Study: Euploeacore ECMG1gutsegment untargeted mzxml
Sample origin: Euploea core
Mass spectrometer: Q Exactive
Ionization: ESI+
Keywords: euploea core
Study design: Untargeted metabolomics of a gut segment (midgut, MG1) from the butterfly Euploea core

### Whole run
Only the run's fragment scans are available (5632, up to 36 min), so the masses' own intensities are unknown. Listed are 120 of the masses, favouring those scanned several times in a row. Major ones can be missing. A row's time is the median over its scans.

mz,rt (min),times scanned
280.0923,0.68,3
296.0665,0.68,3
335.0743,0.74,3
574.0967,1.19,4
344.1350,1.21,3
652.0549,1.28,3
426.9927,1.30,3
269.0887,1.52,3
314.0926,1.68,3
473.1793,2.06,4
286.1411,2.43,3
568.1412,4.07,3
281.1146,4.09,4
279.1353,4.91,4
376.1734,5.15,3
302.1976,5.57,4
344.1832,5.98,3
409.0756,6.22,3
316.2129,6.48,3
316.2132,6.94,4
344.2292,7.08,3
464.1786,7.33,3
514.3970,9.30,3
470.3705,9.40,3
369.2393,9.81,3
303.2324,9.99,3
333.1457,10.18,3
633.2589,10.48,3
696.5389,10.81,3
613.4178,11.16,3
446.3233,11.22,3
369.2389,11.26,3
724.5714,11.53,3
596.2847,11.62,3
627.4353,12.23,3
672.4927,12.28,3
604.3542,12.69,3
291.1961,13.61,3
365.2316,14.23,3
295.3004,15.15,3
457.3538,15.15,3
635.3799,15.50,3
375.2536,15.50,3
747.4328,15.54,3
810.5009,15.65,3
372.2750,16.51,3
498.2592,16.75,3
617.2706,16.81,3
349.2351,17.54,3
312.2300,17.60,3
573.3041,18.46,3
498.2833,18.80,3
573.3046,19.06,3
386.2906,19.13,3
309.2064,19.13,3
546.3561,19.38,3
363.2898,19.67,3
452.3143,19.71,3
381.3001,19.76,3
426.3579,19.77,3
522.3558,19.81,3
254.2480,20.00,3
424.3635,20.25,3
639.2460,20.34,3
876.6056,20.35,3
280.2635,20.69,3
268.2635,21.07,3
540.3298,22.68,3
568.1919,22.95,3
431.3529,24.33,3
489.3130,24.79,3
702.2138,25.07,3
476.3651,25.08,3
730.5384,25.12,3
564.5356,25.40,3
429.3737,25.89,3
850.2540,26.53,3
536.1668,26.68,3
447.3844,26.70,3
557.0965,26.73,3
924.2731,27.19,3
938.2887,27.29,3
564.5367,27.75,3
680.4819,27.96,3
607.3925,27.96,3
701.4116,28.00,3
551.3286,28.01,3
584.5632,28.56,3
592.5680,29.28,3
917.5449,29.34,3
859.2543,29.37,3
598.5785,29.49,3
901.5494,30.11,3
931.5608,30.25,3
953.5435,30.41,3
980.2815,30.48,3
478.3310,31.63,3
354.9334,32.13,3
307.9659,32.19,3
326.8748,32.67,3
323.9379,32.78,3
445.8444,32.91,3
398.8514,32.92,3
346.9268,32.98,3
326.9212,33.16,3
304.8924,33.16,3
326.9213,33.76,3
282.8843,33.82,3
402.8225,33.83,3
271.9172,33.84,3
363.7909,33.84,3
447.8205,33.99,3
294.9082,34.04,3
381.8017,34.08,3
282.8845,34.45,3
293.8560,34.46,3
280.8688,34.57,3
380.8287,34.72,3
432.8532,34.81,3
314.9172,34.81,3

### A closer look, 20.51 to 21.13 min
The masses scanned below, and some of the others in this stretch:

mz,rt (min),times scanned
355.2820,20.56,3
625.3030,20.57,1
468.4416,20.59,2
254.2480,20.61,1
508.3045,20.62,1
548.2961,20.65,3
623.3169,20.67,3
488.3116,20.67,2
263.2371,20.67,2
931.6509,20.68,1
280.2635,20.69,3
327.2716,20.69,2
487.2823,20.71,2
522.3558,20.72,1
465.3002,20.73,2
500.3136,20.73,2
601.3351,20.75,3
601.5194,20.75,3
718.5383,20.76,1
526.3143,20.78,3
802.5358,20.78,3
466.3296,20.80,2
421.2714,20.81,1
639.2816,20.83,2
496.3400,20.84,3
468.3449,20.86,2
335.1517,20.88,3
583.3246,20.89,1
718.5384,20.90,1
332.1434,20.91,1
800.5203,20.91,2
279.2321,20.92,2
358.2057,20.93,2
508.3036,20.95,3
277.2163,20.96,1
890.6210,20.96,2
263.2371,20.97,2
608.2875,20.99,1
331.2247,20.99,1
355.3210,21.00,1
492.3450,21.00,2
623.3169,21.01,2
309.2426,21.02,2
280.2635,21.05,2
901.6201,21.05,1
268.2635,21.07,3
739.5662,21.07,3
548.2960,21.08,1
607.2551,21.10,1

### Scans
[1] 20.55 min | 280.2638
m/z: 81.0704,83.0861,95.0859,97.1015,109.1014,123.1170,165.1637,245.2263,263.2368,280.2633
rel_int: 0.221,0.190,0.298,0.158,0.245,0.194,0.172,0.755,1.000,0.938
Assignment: Likely the lipid FA 18:2 amide (C18H33NO, [M+H]+).
Peak formulas, by exact mass: 280.2633 C18H34NO+ precursor; 263.2368 C18H31O+ (loss of NH3); 245.2263 C18H29+ (loss of H2O + NH3); 165.1637 C12H21+ (loss of C6H13NO); 123.1170 C9H15+ (loss of C9H19NO); 109.1014 C8H13+ (loss of C10H21NO); 97.1015 C7H13+ (loss of C11H21NO); 95.0859 C7H11+ (loss of C11H23NO); 83.0861 C6H11+ (loss of C12H23NO); 81.0704 C6H9+ (loss of C12H25NO)

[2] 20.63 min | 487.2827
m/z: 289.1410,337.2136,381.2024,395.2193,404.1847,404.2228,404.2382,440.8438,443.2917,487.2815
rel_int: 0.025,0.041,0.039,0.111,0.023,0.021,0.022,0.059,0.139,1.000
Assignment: Tentative composition C30H40NaO4+.
Peak formulas, by exact mass: 487.2815 C30H40NaO4+ precursor; 443.2917 C29H40NaO2+ (loss of CO2); 395.2193 C23H32NaO4+ (loss of C7H8); 381.2024 C22H30NaO4+ (loss of C8H10); 337.2136 C21H30NaO2+ (loss of C9H10O2); 289.1410 C15H22NaO4+ (loss of C15H18)

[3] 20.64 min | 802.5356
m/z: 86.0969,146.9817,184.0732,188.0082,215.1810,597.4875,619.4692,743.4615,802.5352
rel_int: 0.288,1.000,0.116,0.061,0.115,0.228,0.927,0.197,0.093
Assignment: C44H78NNaO8P+; most likely C44H78NO8P as [M+Na]+. No structure assigned. Likely class: Glycerophospholipids.
Peak formulas, by exact mass: 802.5352 C44H78NNaO8P+ precursor; 743.4615 C41H69NaO8P+ (loss of C3H9N); 188.0082 C4H8NNaO4P+; 146.9817 C2H5NaO4P+; 86.0969 C5H12N+

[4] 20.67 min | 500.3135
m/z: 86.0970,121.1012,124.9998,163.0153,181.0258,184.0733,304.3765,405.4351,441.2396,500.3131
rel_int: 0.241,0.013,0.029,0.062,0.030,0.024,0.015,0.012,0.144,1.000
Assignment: A weak lead: LPC 18:3, C26H48NO7P, [M+H-H2O]+.
Peak formulas, by exact mass: 500.3131 C26H47NO6P+ precursor; 441.2396 C23H38O6P+ (loss of C3H9N); 184.0733 C5H15NO4P+; 181.0258 C5H10O5P+; 163.0153 C5H8O4P+; 124.9998 C2H6O4P+; 121.1012 C9H13+; 86.0970 C5H12N+

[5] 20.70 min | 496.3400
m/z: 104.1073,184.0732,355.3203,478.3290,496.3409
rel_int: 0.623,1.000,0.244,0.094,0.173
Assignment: Ion formula C24H51NO7P+; adduct and structure open. Likely class: Glycerophospholipids.
Peak formulas, by exact mass: 496.3409 C24H51NO7P+ precursor; 478.3290 C24H49NO6P+ (loss of H2O); 355.3203 C22H43O3+ (loss of C2H8NO4P); 184.0732 C5H15NO4P+; 104.1073 C5H14NO+

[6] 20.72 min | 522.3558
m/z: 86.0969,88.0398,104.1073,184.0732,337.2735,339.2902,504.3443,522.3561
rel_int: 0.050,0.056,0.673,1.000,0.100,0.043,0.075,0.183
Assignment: Level 3: LPC 18:1 | C26H52NO7P | [M+H]+.
Peak formulas, by exact mass: 522.3561 C26H53NO7P+ precursor; 504.3443 C26H51NO6P+ (loss of H2O); 339.2902 C21H39O3+ (loss of C5H14NO4P); 337.2735 C21H37O3+; 184.0732 C5H15NO4P+; 104.1073 C5H14NO+; 88.0398 C3H6NO2+; 86.0969 C5H12N+

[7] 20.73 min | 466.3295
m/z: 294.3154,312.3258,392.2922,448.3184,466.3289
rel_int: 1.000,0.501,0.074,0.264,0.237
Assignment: Ion formula C23H49NO6P+; adduct and structure open. Likely class: Glycerophospholipids.
Peak formulas, by exact mass: 466.3289 C23H49NO6P+ precursor; 448.3184 C23H47NO5P+ (loss of H2O); 392.2922 C20H43NO4P+ (loss of C3H6O2); 312.3258 C20H42NO+ (loss of C3H7O5P); 294.3154 C20H40N+ (loss of C3H9O6P)

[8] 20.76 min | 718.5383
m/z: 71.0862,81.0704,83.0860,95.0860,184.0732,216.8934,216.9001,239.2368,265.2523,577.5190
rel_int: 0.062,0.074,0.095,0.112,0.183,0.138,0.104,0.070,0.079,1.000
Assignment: Ion formula C39H77NO8P+; adduct and structure open. Likely class: Glycerophospholipids.
Peak formulas, by exact mass: 577.5190 C37H69O4+ (loss of C2H8NO4P); 265.2523 C18H33O+; 239.2368 C16H31O+; 184.0732 C5H15NO4P+; 95.0860 C7H11+; 83.0860 C6H11+; 81.0704 C6H9+; 71.0862 C5H11+

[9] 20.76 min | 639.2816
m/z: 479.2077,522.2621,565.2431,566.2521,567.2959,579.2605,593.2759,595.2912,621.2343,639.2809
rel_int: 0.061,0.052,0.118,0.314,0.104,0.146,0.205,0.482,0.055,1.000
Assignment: Neutral losses: CO2 to 595.2912, CH2O2 to 593.2759, C2H4O2 to 579.2605. Ranked ion formulas (unconfirmed): C35H43O11+ 0.86. Top candidate: [M+H]+ of C35H42O11. If C35H43O11+: assigned product ions: 595.2912 C34H43O9+, 593.2759 C34H41O9+, 579.2605 C33H39O9+, 567.2959 C33H43O8+, 565.2431 C32H37O9+, 479.2077 C28H31O7+.

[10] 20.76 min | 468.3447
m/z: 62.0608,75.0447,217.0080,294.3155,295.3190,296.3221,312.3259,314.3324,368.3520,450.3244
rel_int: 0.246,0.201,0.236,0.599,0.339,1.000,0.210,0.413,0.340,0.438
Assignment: Tentative composition C23H51NO6P+. A better scan would help confirm this.

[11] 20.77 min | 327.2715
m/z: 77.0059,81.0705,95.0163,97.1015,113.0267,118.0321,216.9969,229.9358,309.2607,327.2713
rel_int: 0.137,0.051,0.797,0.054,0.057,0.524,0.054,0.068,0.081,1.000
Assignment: Neutral losses: H2O to 309.2607. By mass alone: 97.1015 C7H13+, 81.0705 C6H9+.

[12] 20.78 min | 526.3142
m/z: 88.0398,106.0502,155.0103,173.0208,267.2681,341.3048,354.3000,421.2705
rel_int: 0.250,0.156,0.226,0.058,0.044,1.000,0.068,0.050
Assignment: [M+H]+ of C24H48NO9P. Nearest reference: LPS 18:0; the fit is partial.
Peak formulas, by exact mass: 421.2705 C21H42O6P+ (loss of C3H7NO3); 354.3000 C21H40NO3+ (loss of C3H9O6P); 341.3048 C21H41O3+ (loss of C3H8NO6P); 267.2681 C18H35O+; 173.0208 C3H10O6P+; 155.0103 C3H8O5P+; 106.0502 C3H8NO3+

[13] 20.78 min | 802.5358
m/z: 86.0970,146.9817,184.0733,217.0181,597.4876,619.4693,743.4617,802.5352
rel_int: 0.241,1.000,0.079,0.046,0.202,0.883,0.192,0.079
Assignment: C44H78NNaO8P+; most likely C44H78NO8P as [M+Na]+. No structure assigned.
Peak formulas, by exact mass: 802.5352 C44H78NNaO8P+ precursor; 743.4617 C41H69NaO8P+ (loss of C3H9N); 146.9817 C2H5NaO4P+; 86.0970 C5H12N+

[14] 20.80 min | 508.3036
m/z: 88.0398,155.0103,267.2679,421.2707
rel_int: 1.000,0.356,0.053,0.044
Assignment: Tentative composition C24H47NO8P+. Likely class: Glycerophospholipids.
Peak formulas, by exact mass: 421.2707 C21H42O6P+ (loss of C3H5NO2); 267.2679 C18H35O+; 155.0103 C3H8O5P+; 88.0398 C3H6NO2+

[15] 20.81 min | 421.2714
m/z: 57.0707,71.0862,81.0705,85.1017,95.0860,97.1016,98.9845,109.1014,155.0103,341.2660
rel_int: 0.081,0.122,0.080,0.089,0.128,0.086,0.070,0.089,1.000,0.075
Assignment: Tentative composition C21H42O6P+.
Possible structures for C21H41O6P [M+H]+ (probability): CPA(18:0/0:0), CCCCCCCCCCCCCCCCCC(=O)OCC1COP(=O)(O)O1 (41%); other (59%)
Peak formulas, by exact mass: 155.0103 C3H8O5P+; 109.1014 C8H13+; 98.9845 H4O4P+; 97.1016 C7H13+; 95.0860 C7H11+; 85.1017 C6H13+; 81.0705 C6H9+; 71.0862 C5H11+; 57.0707 C4H9+

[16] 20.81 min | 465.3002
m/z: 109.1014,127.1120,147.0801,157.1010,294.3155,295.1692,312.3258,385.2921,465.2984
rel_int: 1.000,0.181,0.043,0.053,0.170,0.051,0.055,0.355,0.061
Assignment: Tentative composition C30H41O4+.
Possible structures (probability): CC(C=O)=CC=CC(C)=CC=CC=C(C)C=CC=C(C)C(=O)CC12OC1(C)CC(O)CC2(C)C as [M+H]+ (9%); CC(C=CC=C(C)C=CC1(O)C(C)(C)CC(O)CC1(C)O)=CC=CC=C(C)C=CC=C(C)C(=O)O as [M+H-H2O]+ (3%); other (88%)
Peak formulas, by exact mass: 465.2984 C30H41O4+ precursor; 295.1692 C20H23O2+ (loss of C10H18O2); 157.1010 C12H13+; 147.0801 C10H11O+; 127.1120 C8H15O+; 109.1014 C8H13+

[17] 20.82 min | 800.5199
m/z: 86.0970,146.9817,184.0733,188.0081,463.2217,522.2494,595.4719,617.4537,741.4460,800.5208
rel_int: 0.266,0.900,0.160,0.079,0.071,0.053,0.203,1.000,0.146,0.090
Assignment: C44H76NNaO8P+; most likely C44H76NO8P as [M+Na]+. No structure assigned. Likely class: Glycerophospholipids.
Peak formulas, by exact mass: 800.5208 C44H76NNaO8P+ precursor; 741.4460 C41H67NaO8P+ (loss of C3H9N); 463.2217 C23H37NaO6P+; 188.0081 C4H8NNaO4P+; 146.9817 C2H5NaO4P+; 86.0970 C5H12N+

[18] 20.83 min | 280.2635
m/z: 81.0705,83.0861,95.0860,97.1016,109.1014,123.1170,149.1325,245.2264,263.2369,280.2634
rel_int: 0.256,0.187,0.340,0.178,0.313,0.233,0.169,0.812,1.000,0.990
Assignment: Likely the lipid FA 18:2 amide (C18H33NO, [M+H]+).
Peak formulas, by exact mass: 280.2634 C18H34NO+ precursor; 263.2369 C18H31O+ (loss of NH3); 245.2264 C18H29+ (loss of H2O + NH3); 149.1325 C11H17+ (loss of C7H17NO); 123.1170 C9H15+ (loss of C9H19NO); 109.1014 C8H13+ (loss of C10H21NO); 97.1016 C7H13+ (loss of C11H21NO); 95.0860 C7H11+ (loss of C11H23NO); 83.0861 C6H11+ (loss of C12H23NO); 81.0705 C6H9+ (loss of C12H25NO)

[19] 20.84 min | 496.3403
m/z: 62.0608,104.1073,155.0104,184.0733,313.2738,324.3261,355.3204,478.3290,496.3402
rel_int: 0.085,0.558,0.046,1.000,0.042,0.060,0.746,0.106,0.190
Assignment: Ion formula C24H51NO7P+; adduct and structure open. Likely class: Glycerophospholipids.
Peak formulas, by exact mass: 496.3402 C24H51NO7P+ precursor; 478.3290 C24H49NO6P+ (loss of H2O); 355.3204 C22H43O3+ (loss of C2H8NO4P); 324.3261 C21H42NO+ (loss of C3H9O6P); 313.2738 C19H37O3+ (loss of C5H14NO4P); 184.0733 C5H15NO4P+; 155.0104 C3H8O5P+; 104.1073 C5H14NO+; 62.0608 C2H8NO+

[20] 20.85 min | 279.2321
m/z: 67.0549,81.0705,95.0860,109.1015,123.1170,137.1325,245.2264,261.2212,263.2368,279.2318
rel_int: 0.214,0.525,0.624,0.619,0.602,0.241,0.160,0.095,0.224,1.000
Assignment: Tentative: FA 18:3 (C18H30O2, [M+H]+).
Peak formulas, by exact mass: 279.2318 C18H31O2+ precursor; 261.2212 C18H29O+ (loss of H2O); 137.1325 C10H17+ (loss of C8H14O2); 123.1170 C9H15+ (loss of C9H16O2); 109.1015 C8H13+ (loss of C10H18O2); 95.0860 C7H11+ (loss of C11H20O2); 81.0705 C6H9+ (loss of C12H22O2); 67.0549 C5H7+

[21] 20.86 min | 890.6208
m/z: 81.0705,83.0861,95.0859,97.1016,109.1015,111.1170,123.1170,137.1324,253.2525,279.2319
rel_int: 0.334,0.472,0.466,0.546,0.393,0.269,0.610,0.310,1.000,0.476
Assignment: By mass alone: 137.1324 C10H17+, 123.1170 C9H15+, 111.1170 C8H15+, 109.1015 C8H13+, 97.1016 C7H13+, 95.0859 C7H11+, 83.0861 C6H11+, 81.0705 C6H9+.

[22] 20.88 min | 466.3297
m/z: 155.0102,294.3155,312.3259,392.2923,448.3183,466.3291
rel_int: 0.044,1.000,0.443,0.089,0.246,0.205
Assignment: C23H49NO6P+; most likely C23H48NO6P as [M+H]+. No structure assigned. Likely class: Glycerophospholipids.
Peak formulas, by exact mass: 466.3291 C23H49NO6P+ precursor; 448.3183 C23H47NO5P+ (loss of H2O); 392.2923 C20H43NO4P+ (loss of C3H6O2); 312.3259 C20H42NO+ (loss of C3H7O5P); 294.3155 C20H40N+ (loss of C3H9O6P); 155.0102 C3H8O5P+

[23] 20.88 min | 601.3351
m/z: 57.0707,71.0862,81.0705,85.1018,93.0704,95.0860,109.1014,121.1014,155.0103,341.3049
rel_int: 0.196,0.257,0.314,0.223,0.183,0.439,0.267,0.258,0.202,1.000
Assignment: A weak lead: LPI 18:0, C27H53O12P, [M+H]+.
Peak formulas, by exact mass: 341.3049 C21H41O3+; 155.0103 C3H8O5P+; 121.1014 C9H13+; 109.1014 C8H13+; 95.0860 C7H11+; 93.0704 C7H9+; 85.1018 C6H13+; 81.0705 C6H9+; 71.0862 C5H11+; 57.0707 C4H9+

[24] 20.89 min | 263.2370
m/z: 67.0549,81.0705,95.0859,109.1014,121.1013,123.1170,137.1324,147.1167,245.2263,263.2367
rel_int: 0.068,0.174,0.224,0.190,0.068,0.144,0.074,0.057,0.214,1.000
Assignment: Ion formula C18H31O+; adduct and structure open.
Peak formulas, by exact mass: 263.2367 C18H31O+ precursor; 245.2263 C18H29+ (loss of H2O); 147.1167 C11H15+ (loss of C7H16O); 137.1324 C10H17+ (loss of C8H14O); 123.1170 C9H15+ (loss of C9H16O); 121.1013 C9H13+ (loss of C9H18O); 109.1014 C8H13+ (loss of C10H18O); 95.0859 C7H11+ (loss of C11H20O); 81.0705 C6H9+ (loss of C12H22O); 67.0549 C5H7+ (loss of C13H24O)

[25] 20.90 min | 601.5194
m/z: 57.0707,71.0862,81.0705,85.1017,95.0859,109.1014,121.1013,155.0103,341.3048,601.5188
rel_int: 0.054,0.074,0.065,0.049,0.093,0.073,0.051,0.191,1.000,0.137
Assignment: Tentative composition C39H69O4+.
Peak formulas, by exact mass: 601.5188 C39H69O4+ precursor; 341.3048 C21H41O3+; 121.1013 C9H13+; 109.1014 C8H13+; 95.0859 C7H11+; 85.1017 C6H13+; 81.0705 C6H9+; 71.0862 C5H11+; 57.0707 C4H9+

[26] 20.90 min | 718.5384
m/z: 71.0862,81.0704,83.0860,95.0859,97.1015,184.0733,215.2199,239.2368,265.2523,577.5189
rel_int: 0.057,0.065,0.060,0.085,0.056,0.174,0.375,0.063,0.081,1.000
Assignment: Ion formula C39H77NO8P+; adduct and structure open. Likely class: Glycerophospholipids.
Peak formulas, by exact mass: 577.5189 C37H69O4+ (loss of C2H8NO4P); 265.2523 C18H33O+; 239.2368 C16H31O+; 184.0733 C5H15NO4P+; 97.1015 C7H13+; 95.0859 C7H11+; 83.0860 C6H11+; 81.0704 C6H9+; 71.0862 C5H11+

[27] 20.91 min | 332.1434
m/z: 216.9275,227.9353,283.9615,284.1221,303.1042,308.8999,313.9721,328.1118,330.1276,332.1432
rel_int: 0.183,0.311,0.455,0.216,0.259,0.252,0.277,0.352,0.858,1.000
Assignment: No confident match or formula.

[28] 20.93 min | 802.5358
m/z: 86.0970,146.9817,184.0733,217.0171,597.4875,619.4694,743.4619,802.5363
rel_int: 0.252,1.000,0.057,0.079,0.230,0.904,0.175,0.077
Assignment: C44H78NNaO8P+; most likely C44H78NO8P as [M+Na]+. No structure assigned. Likely class: Glycerophospholipids.
Peak formulas, by exact mass: 802.5363 C44H78NNaO8P+ precursor; 743.4619 C41H69NaO8P+ (loss of C3H9N); 146.9817 C2H5NaO4P+; 86.0970 C5H12N+

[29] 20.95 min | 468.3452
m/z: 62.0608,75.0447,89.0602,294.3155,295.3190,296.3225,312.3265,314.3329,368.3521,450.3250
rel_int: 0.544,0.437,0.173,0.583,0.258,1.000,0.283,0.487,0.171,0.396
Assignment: Tentative composition C23H51NO6P+.
Peak formulas, by exact mass: 368.3521 C23H46NO2+; 312.3265 C20H42NO+ (loss of C3H9O5P); 294.3155 C20H40N+; 75.0447 C3H7O2+; 62.0608 C2H8NO+

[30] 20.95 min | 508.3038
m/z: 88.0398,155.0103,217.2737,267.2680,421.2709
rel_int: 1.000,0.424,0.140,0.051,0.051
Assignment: Tentative composition C24H47NO8P+. Likely class: Glycerophospholipids.
Peak formulas, by exact mass: 421.2709 C21H42O6P+ (loss of C3H5NO2); 267.2680 C18H35O+; 155.0103 C3H8O5P+; 88.0398 C3H6NO2+

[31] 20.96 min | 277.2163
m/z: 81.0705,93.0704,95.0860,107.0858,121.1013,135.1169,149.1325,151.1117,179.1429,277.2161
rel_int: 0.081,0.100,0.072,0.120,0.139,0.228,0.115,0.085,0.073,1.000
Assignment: Ion formula C18H29O2+; adduct and structure open. May be an in-source fragment.
Peak formulas, by exact mass: 277.2161 C18H29O2+ precursor; 179.1429 C12H19O+ (loss of C6H10O); 151.1117 C10H15O+ (loss of C8H14O); 149.1325 C11H17+ (loss of C7H12O2); 135.1169 C10H15+ (loss of C8H14O2); 121.1013 C9H13+ (loss of C9H16O2); 107.0858 C8H11+ (loss of C10H18O2); 95.0860 C7H11+ (loss of C11H18O2); 93.0704 C7H9+ (loss of C11H20O2); 81.0705 C6H9+ (loss of C12H20O2)

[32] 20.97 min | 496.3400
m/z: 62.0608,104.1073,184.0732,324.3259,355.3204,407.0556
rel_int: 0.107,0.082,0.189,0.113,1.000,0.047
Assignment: Ion formula C24H51NO7P+; adduct and structure open. Likely class: Glycerophospholipids.
Peak formulas, by exact mass: 355.3204 C22H43O3+ (loss of C2H8NO4P); 324.3259 C21H42NO+ (loss of C3H9O6P); 184.0732 C5H15NO4P+; 104.1073 C5H14NO+; 62.0608 C2H8NO+

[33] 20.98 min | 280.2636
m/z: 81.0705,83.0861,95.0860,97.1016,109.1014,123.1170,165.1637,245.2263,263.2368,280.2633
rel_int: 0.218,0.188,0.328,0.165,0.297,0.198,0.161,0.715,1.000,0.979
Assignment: Likely the lipid FA 18:2 amide (C18H33NO, [M+H]+).
Peak formulas, by exact mass: 280.2633 C18H34NO+ precursor; 263.2368 C18H31O+ (loss of NH3); 245.2263 C18H29+ (loss of H2O + NH3); 165.1637 C12H21+ (loss of C6H13NO); 123.1170 C9H15+ (loss of C9H19NO); 109.1014 C8H13+ (loss of C10H21NO); 97.1016 C7H13+ (loss of C11H21NO); 95.0860 C7H11+ (loss of C11H23NO); 83.0861 C6H11+ (loss of C12H23NO); 81.0705 C6H9+ (loss of C12H25NO)

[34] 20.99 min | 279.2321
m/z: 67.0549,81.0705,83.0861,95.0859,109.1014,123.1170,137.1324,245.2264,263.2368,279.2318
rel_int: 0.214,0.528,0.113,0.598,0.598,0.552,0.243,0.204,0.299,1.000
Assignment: [M+H]+ of C18H30O2. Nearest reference: FA 18:3; the fit is partial. Belongs to fatty acid.
Peak formulas, by exact mass: 279.2318 C18H31O2+ precursor; 137.1324 C10H17+ (loss of C8H14O2); 123.1170 C9H15+ (loss of C9H16O2); 109.1014 C8H13+ (loss of C10H18O2); 95.0859 C7H11+ (loss of C11H20O2); 83.0861 C6H11+ (loss of C12H20O2); 81.0705 C6H9+ (loss of C12H22O2); 67.0549 C5H7+

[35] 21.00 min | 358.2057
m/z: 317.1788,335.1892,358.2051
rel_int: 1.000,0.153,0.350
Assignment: Ranked ion formulas (unconfirmed): C18H32NO4S+ 0.10.

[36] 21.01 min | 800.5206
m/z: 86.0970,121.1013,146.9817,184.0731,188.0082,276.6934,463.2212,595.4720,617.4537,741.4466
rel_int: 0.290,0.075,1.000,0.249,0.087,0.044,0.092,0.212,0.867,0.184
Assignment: C44H76NNaO8P+; most likely C44H76NO8P as [M+Na]+. No structure assigned. Likely class: Glycerophospholipids.
Peak formulas, by exact mass: 741.4466 C41H67NaO8P+ (loss of C3H9N); 463.2212 C23H37NaO6P+; 188.0082 C4H8NNaO4P+; 146.9817 C2H5NaO4P+; 121.1013 C9H13+; 86.0970 C5H12N+

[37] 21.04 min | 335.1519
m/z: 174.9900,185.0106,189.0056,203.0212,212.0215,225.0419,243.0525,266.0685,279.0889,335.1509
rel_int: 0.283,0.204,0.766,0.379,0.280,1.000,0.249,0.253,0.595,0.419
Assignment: Neutral losses: C4H8 to 279.0889.

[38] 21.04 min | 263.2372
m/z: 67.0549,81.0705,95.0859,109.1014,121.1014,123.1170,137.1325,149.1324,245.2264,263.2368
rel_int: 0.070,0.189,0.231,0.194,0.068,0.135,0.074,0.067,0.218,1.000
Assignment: Appears at about the same time as scan 33, and together they fit one molecule, C18H33NO, as [M+H]+ there and [M+H-NH3]+ here. So this ion is probably C18H31O+.
Peak formulas, by exact mass: 263.2368 C18H31O+ precursor; 245.2264 C18H29+ (loss of H2O); 149.1324 C11H17+ (loss of C7H14O); 137.1325 C10H17+ (loss of C8H14O); 123.1170 C9H15+ (loss of C9H16O); 121.1014 C9H13+ (loss of C9H18O); 109.1014 C8H13+ (loss of C10H18O); 95.0859 C7H11+ (loss of C11H20O); 81.0705 C6H9+ (loss of C12H22O); 67.0549 C5H7+ (loss of C13H24O)

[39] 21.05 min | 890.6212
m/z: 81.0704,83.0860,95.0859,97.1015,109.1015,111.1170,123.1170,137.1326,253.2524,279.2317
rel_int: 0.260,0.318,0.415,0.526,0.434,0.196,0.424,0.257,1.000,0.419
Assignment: By mass alone: 137.1326 C10H17+, 123.1170 C9H15+, 111.1170 C8H15+, 109.1015 C8H13+, 97.1015 C7H13+, 95.0859 C7H11+, 83.0860 C6H11+, 81.0704 C6H9+.

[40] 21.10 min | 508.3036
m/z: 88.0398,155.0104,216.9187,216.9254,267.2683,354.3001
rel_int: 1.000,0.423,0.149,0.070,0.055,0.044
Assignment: Tentative composition C24H47NO8P+.
Peak formulas, by exact mass: 354.3001 C21H40NO3+ (loss of C3H7O5P); 267.2683 C18H35O+; 155.0104 C3H8O5P+; 88.0398 C3H6NO2+

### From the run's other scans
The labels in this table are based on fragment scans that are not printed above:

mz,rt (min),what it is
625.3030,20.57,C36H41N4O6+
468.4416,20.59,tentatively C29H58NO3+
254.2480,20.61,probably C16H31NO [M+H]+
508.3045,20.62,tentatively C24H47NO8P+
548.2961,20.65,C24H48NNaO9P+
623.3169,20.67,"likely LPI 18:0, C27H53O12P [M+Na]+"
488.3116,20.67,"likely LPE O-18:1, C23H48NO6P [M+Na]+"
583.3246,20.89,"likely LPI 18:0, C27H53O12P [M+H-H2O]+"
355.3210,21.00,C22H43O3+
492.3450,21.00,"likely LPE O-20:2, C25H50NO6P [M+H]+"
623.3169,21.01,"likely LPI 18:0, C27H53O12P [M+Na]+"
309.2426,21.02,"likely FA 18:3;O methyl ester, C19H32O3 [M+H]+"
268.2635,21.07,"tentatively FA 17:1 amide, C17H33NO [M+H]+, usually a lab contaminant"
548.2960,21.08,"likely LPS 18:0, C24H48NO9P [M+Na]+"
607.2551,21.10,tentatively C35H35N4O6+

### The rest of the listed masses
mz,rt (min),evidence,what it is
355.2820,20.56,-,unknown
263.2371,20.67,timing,probably [M+H-NH3]+ of the molecule that gives 280.2635 (likely FA 18:2 amide)
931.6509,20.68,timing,probably [2M+H]+ of the molecule that gives 488.3116 (likely LPE O-18:1)
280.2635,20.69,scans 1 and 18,"likely FA 18:2 amide, C18H33NO [M+H]+"
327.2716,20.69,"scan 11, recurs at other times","unknown (perhaps background, or a peak's tail)"
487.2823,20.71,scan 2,tentatively C30H40NaO4+
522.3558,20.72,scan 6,"LPC 18:1, C26H52NO7P [M+H]+"
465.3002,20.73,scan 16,tentatively C30H41O4+
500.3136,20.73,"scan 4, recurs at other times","tentatively LPC 18:3, C26H48NO7P [M+H-H2O]+ (perhaps background, or a peak's tail)"
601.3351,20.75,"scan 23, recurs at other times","tentatively LPI 18:0, C27H53O12P [M+H]+ (perhaps background, or a peak's tail)"
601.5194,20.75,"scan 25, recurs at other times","tentatively C39H69O4+ (perhaps background, or a peak's tail)"
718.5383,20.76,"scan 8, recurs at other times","C39H77NO8P+ (perhaps background, or a peak's tail)"
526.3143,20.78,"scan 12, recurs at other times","tentatively LPS 18:0 or an isomer, C24H48NO9P [M+H]+ (perhaps background, or a peak's tail)"
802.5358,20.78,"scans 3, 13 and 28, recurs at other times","probably C44H78NO8P [M+Na]+ (perhaps background, or a peak's tail)"
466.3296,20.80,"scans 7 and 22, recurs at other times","probably C23H48NO6P [M+H]+ (perhaps background, or a peak's tail)"
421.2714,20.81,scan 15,tentatively C21H42O6P+
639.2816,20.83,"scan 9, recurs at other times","unknown (perhaps background, or a peak's tail)"
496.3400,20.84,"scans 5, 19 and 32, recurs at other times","C24H51NO7P+ (perhaps background, or a peak's tail)"
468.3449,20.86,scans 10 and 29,tentatively C23H51NO6P+
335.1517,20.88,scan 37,unknown
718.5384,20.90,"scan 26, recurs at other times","C39H77NO8P+ (perhaps background, or a peak's tail)"
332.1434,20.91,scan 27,unknown
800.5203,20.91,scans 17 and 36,probably C44H76NO8P [M+Na]+
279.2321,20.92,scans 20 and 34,"tentatively FA 18:3 or an isomer, C18H30O2 [M+H]+"
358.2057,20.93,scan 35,unknown
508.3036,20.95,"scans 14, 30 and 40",tentatively C24H47NO8P+
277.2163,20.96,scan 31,C18H29O2+
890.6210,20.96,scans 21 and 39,unknown
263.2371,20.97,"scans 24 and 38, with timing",probably [M+H-NH3]+ of the molecule that gives 280.2635 (likely FA 18:2 amide)
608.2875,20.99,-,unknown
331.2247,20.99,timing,probably [M+Na]+ of the molecule that gives 309.2426 (likely FA 18:3;O methyl ester)
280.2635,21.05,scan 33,"likely FA 18:2 amide, C18H33NO [M+H]+"
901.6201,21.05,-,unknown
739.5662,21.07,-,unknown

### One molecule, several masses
- At 20.67 min, 2 masses probably come from one molecule, likely LPE O-18:1 (C23H48NO6P): 488.3116 [M+Na]+ and 931.6509 [2M+H]+.
- At 20.69 min, 2 masses probably come from one molecule, likely FA 18:2 amide (C18H33NO): 280.2635 [M+H]+ and 263.2371 [M+H-NH3]+.
- At 21.02 min, 2 masses probably come from one molecule, likely FA 18:3;O methyl ester (C19H32O3): 309.2426 [M+H]+ and 331.2247 [M+Na]+.
- At 21.05 min, 2 masses probably come from one molecule, likely FA 18:2 amide (C18H33NO): 280.2635 [M+H]+ and 263.2371 [M+H-NH3]+.